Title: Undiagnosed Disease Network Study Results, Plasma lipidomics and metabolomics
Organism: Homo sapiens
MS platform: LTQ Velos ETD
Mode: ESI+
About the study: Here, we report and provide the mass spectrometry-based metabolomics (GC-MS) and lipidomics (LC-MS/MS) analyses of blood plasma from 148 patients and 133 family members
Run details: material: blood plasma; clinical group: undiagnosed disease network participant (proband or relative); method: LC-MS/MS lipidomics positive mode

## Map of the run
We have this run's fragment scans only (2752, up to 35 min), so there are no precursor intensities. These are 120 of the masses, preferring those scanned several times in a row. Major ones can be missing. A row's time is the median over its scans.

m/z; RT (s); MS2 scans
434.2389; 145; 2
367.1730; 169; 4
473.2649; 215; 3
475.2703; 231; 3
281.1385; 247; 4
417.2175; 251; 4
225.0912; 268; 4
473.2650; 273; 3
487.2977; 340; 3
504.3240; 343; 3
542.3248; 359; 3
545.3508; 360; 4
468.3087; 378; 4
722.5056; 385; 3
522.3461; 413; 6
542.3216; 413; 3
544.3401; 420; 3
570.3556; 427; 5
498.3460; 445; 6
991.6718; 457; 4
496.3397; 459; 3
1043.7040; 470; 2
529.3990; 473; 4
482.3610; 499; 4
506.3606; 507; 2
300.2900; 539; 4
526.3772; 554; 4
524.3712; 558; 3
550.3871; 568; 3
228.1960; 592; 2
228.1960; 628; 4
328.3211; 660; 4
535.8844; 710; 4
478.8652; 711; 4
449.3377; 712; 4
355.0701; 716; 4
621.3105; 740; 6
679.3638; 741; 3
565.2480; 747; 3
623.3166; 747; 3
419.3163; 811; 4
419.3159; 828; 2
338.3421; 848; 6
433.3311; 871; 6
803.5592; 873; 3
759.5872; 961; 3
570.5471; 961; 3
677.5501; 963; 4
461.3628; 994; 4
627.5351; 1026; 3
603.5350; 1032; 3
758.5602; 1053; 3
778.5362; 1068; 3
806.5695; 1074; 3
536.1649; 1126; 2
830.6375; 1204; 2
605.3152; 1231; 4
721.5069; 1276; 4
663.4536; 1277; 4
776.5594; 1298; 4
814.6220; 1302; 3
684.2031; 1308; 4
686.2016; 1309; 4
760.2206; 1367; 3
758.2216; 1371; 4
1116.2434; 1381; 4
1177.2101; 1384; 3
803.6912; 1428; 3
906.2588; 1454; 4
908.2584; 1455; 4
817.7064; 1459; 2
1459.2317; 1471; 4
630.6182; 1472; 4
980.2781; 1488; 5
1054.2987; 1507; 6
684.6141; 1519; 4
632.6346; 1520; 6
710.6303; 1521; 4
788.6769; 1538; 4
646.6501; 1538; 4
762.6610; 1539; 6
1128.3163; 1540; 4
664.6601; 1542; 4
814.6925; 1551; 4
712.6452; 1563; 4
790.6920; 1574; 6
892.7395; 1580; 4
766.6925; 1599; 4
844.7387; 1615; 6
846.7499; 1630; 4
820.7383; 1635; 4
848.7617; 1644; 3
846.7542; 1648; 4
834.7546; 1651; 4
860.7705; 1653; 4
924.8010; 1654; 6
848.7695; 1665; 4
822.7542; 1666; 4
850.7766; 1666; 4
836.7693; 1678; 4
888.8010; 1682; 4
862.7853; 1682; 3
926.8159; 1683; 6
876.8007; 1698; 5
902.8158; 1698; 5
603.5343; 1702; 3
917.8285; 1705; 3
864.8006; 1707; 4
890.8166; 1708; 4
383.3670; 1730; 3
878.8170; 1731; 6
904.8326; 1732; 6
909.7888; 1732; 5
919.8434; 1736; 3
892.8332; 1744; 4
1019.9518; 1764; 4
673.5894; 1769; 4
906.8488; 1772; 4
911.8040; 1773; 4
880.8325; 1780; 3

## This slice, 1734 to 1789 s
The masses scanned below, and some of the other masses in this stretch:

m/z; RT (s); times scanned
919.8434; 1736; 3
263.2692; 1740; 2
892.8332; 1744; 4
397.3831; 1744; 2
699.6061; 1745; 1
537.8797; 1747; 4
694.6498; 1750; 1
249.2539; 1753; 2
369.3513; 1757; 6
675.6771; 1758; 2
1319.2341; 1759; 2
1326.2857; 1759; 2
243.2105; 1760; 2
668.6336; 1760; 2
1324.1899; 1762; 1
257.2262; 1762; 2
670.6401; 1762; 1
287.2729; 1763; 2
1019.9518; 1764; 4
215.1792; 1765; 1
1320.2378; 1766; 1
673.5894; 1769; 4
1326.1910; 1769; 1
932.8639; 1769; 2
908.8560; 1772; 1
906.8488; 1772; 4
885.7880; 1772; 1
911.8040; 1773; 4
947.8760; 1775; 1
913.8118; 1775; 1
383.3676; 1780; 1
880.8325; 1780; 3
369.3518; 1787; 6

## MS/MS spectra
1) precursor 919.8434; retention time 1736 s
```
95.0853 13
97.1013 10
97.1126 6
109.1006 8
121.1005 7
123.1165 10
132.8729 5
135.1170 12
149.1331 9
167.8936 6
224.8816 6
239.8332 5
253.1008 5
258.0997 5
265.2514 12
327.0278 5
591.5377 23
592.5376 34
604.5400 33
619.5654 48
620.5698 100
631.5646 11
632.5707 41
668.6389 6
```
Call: Best ion formula, uncertain: C57H111N2O6+. Another ion of the same compound would help confirm this. Confidence 0.63.
Annotated peaks: 95.0853: C7H11+; 97.1013: C7H13+; 109.1006: C8H13+; 121.1005: C9H13+; 123.1165: C9H15+; 135.1170: C10H15+; 149.1331: C11H17+; 591.5377: C38H71O4+

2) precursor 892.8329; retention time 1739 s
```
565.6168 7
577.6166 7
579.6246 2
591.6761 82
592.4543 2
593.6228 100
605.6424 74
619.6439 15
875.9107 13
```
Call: The ion is C56H110NO6+. This scan alone may not settle the call.

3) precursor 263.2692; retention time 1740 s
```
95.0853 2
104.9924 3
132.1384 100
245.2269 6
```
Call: Best ion formula, uncertain: C14H35N2O2+. Confidence 0.74.
Annotated peaks: 132.1384: C7H18NO+

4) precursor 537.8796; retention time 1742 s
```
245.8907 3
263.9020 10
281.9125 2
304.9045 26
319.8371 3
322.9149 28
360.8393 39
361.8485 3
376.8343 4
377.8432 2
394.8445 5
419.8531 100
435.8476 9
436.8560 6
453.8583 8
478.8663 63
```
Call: Likely inorganic or metal-containing ion. Confidence 0.80.

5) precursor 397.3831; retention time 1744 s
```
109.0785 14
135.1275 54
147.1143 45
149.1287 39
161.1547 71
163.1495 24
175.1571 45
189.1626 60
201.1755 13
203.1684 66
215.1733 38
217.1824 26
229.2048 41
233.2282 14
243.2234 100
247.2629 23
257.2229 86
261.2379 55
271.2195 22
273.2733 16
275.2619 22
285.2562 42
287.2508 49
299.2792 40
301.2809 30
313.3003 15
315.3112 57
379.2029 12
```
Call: Best ion formula, uncertain: C29H49+. This scan alone may not settle the call. Some main peaks are unassigned, so the spectrum may be mixed.

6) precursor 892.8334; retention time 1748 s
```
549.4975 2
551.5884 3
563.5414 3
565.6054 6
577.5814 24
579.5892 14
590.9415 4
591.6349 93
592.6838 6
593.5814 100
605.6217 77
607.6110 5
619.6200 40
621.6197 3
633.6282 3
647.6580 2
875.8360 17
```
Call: Best ion formula, uncertain: C56H110NO6+.

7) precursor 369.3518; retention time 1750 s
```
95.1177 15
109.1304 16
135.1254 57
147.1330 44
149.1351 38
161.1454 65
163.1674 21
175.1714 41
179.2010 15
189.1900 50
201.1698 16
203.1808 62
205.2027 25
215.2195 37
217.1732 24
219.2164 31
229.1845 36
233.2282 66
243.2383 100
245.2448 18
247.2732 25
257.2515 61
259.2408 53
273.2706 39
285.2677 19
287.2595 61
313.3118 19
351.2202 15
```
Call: The ion is C27H45+. This scan alone may not settle the call. Some main peaks are unassigned, so the spectrum may be mixed.

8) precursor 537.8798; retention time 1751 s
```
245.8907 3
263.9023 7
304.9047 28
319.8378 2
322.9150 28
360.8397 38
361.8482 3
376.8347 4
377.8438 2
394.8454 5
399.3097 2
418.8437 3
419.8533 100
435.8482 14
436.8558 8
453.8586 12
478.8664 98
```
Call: Likely inorganic or metal-containing ion. Confidence 0.80.

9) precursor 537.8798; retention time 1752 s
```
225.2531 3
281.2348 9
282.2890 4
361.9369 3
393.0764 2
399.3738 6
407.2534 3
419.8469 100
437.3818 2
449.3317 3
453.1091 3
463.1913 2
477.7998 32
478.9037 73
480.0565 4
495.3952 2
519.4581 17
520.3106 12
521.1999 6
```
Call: Likely inorganic or metal-containing ion. This scan alone may not settle the call. Confidence 0.78.

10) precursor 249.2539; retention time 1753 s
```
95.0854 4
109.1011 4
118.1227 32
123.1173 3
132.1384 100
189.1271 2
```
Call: Small ions: 132.1384 C7H18NO+, 118.1227 C6H16NO+. No formula scored well. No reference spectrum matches.

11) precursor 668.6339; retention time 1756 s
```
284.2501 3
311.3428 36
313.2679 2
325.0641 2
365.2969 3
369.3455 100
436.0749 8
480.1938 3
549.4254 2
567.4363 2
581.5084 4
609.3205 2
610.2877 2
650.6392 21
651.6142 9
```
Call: The ion is C45H82NO2+. Some main peaks are unassigned, so the spectrum may be mixed.

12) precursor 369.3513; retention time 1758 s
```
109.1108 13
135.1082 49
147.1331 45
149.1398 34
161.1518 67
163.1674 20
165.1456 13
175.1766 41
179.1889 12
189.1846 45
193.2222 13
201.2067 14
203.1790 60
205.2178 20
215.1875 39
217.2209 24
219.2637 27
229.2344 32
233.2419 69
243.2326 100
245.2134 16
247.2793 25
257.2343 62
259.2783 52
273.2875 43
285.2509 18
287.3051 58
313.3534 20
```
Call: The ion is C27H45+. This scan alone may not settle the call. Some main peaks are unassigned, so the spectrum may be mixed.

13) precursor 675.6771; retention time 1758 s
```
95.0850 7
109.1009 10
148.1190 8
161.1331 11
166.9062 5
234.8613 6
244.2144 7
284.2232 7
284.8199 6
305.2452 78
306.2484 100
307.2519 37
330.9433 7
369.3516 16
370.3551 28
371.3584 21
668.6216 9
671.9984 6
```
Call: Small ions: 161.1331 C12H17+, 109.1009 C8H13+, 95.0850 C7H11+. No formula scored well. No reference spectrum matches.

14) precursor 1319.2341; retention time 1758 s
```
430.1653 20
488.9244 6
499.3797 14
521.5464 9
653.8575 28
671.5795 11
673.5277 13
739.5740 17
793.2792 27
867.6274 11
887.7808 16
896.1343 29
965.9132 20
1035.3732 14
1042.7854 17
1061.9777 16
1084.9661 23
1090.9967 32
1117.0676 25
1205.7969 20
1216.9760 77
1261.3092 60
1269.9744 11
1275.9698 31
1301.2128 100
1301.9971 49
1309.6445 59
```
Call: The ion is C90H160NO4+. Another ion of the same compound would help confirm this.

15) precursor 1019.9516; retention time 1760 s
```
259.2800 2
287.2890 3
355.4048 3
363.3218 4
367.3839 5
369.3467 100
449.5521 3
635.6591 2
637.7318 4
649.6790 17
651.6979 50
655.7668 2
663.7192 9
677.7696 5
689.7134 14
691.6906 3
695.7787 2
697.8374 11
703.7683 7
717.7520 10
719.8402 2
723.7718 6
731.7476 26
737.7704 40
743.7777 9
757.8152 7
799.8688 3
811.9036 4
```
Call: Best ion formula, uncertain: C72H123O2+. This scan alone may not settle the call. Some main peaks are unassigned, so the spectrum may be mixed.

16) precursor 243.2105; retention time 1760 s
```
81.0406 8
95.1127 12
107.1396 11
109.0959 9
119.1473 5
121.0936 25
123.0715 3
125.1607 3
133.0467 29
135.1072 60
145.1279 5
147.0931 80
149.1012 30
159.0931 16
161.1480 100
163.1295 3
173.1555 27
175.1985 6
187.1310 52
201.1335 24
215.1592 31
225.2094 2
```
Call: The ion is C18H27+. This scan alone may not settle the call. Some main peaks are unassigned, so the spectrum may be mixed.

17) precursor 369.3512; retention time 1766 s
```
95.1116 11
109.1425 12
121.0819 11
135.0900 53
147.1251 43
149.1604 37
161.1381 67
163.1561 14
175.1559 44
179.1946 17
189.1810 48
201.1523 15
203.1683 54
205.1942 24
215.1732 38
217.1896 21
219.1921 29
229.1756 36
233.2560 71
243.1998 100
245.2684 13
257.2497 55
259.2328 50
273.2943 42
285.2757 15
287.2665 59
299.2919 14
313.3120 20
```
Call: Best ion formula, uncertain: C27H45+. This scan alone may not settle the call. Some main peaks are unassigned, so the spectrum may be mixed.

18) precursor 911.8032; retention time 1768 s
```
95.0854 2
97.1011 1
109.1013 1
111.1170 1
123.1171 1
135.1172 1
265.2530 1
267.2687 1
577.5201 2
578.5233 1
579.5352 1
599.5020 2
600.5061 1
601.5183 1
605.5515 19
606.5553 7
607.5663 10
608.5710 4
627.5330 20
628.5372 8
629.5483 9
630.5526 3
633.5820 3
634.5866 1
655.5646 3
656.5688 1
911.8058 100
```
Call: Likely formula C57H108O6 ([M+Na]+, ion C57H108NaO6+). Confidence 0.87. Class: Glycerolipids.
Annotated peaks: 95.0854: C7H11+; 97.1011: C7H13+; 109.1013: C8H13+; 123.1171: C9H15+; 265.2530: C18H33O+; 267.2687: C18H35O+; 577.5201: C37H69O4+; 599.5020: C37H68NaO4+; 605.5515: C39H73O4+; 627.5330: C39H72NaO4+; 655.5646: C41H76NaO4+; 911.8058: C57H108NaO6+ precursor

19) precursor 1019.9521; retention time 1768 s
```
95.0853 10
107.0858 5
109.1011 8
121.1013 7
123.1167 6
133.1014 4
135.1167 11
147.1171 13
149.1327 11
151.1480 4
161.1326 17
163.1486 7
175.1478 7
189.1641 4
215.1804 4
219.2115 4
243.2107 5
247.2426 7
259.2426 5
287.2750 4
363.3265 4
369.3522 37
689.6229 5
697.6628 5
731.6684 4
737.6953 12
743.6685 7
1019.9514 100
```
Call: Likely formula C72H122O2 ([M+H]+, ion C72H123O2+). This scan alone may not settle the call. Confidence 0.71.
Annotated peaks: 95.0853: C7H11+; 107.0858: C8H11+; 109.1011: C8H13+; 121.1013: C9H13+; 123.1167: C9H15+; 133.1014: C10H13+; 135.1167: C10H15+; 147.1171: C11H15+; 149.1327: C11H17+; 151.1480: C11H19+; 161.1326: C12H17+; 163.1486: C12H19+; 175.1478: C13H19+; 189.1641: C14H21+; 215.1804: C16H23+; 219.2115: C16H27+; 243.2107: C18H27+; 247.2426: C18H31+; 259.2426: C19H31+; 363.3265: C24H43O2+; 369.3522: C27H45+; 689.6229: C48H81O2+; 697.6628: C51H85+; 731.6684: C51H87O2+; 737.6953: C54H89+; 743.6685: C52H87O2+; 1019.9514: C72H123O2+ precursor
Ranked candidates for C72H122O2 [M+H]+: CC(C)CCCC(C)C1CCC2C3CC=C4CC(CCCCCCCCC=CCCCCCCCC(=O)OC5CCC6(C)C(=CCC7C6CCC6(C)C(C(C)CCCC(C)C)CCC76)C5)CCC4(C)C3CCC12C (25%); none of these (75%)

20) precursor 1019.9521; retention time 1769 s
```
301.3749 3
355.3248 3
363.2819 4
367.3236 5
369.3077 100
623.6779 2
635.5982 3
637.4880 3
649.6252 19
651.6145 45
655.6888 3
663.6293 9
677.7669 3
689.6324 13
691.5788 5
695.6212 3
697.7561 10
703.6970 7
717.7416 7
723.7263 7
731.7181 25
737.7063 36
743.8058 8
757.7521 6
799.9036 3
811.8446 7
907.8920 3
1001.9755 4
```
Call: Best ion formula, uncertain: C72H123O2+. This scan alone may not settle the call. Some main peaks are unassigned, so the spectrum may be mixed.

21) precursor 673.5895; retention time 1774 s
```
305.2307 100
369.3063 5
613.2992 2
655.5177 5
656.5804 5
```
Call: The ion is C45H78NaO2+. This scan alone may not settle the call.

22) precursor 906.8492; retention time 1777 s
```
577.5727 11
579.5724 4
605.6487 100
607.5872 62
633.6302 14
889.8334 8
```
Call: Comes out with scan 18, and together they fit one molecule, C57H108O6, as [M+Na]+ there and [M+NH4]+ here. The ion is then C57H112NO6+.

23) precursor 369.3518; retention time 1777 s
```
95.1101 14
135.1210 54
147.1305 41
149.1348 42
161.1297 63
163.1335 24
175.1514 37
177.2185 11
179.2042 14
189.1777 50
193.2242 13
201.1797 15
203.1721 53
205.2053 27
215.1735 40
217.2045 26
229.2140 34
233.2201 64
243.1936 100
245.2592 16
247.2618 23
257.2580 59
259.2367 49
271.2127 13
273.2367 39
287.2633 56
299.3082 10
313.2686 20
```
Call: The ion is C27H45+. This scan alone may not settle the call. Some main peaks are unassigned, so the spectrum may be mixed.

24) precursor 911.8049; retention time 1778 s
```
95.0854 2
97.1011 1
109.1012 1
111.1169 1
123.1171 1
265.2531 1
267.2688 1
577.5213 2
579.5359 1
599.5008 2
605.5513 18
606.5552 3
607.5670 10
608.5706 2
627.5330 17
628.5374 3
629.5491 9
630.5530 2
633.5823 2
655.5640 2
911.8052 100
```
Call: Likely formula C57H108O6 ([M+Na]+, ion C57H108NaO6+). Confidence 0.87. Class: Glycerolipids.
Annotated peaks: 95.0854: C7H11+; 97.1011: C7H13+; 109.1012: C8H13+; 123.1171: C9H15+; 265.2531: C18H33O+; 267.2688: C18H35O+; 577.5213: C37H69O4+; 599.5008: C37H68NaO4+; 627.5330: C39H72NaO4+; 655.5640: C41H76NaO4+; 911.8052: C57H108NaO6+ precursor

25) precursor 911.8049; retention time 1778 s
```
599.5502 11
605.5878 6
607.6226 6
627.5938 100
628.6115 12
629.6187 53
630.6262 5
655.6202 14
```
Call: Likely formula C57H108O6 ([M+Na]+, ion C57H108NaO6+). Confidence 0.81. Class: Glycerolipids. This scan alone may not settle the call.
Annotated peaks: 605.5878: C40H77O3+; 627.5938: C39H79O5+; 629.6187: C41H82NaO2+

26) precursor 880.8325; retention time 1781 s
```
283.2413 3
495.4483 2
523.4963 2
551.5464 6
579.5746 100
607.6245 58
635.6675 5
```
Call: The ion is C55H110NO6+. This scan alone may not settle the call.

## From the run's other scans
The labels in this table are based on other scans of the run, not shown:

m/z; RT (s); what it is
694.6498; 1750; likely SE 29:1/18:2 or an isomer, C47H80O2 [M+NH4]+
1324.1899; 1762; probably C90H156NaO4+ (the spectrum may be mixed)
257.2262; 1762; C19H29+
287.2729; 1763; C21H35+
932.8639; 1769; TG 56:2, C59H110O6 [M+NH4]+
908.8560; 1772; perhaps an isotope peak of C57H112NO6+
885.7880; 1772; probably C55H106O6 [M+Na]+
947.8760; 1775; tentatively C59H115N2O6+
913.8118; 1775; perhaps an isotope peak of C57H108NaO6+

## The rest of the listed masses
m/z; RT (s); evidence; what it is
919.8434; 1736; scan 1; tentatively C57H111N2O6+
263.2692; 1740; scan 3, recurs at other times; tentatively C14H35N2O2+ (perhaps background, or a peak's tail)
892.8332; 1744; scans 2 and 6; probably C56H110NO6+
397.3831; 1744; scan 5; tentatively C29H49+ (the spectrum may be mixed)
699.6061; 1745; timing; probably [M+Na]+ of the molecule that gives 694.6498 (likely SE 29:1/18:2 or an isomer)
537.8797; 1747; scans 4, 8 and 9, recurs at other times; probably an inorganic or metal-containing ion (perhaps background, or a peak's tail)
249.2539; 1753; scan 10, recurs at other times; unlabelled (perhaps background, or a peak's tail)
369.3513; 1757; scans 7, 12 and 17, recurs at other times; probably C27H45+ (the spectrum may be mixed) (perhaps background, or a peak's tail)
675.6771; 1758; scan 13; unlabelled
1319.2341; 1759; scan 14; probably C90H160NO4+
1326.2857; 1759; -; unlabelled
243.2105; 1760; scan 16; probably C18H27+ (the spectrum may be mixed)
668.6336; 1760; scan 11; probably C45H82NO2+ (the spectrum may be mixed)
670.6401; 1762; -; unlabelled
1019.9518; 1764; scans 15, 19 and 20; probably C72H122O2 [M+H]+
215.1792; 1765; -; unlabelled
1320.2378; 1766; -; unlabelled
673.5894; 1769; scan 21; probably C45H78NaO2+
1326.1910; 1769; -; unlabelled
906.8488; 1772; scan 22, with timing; probably [M+NH4]+ of the molecule that gives 911.8040 (C57H108O6)
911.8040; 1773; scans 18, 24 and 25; probably C57H108O6 [M+Na]+
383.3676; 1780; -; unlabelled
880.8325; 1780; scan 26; probably C55H110NO6+
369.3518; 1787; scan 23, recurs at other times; probably C27H45+ (the spectrum may be mixed) (perhaps background, or a peak's tail)

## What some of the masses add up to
- At 1750 s, 2 masses probably come from one molecule, likely SE 29:1/18:2 or an isomer (C47H80O2): 694.6498 [M+NH4]+ and 699.6061 [M+Na]+.
- At 1773 s, 2 masses probably come from one molecule, C57H108O6: 911.8040 [M+Na]+ and 906.8488 [M+NH4]+.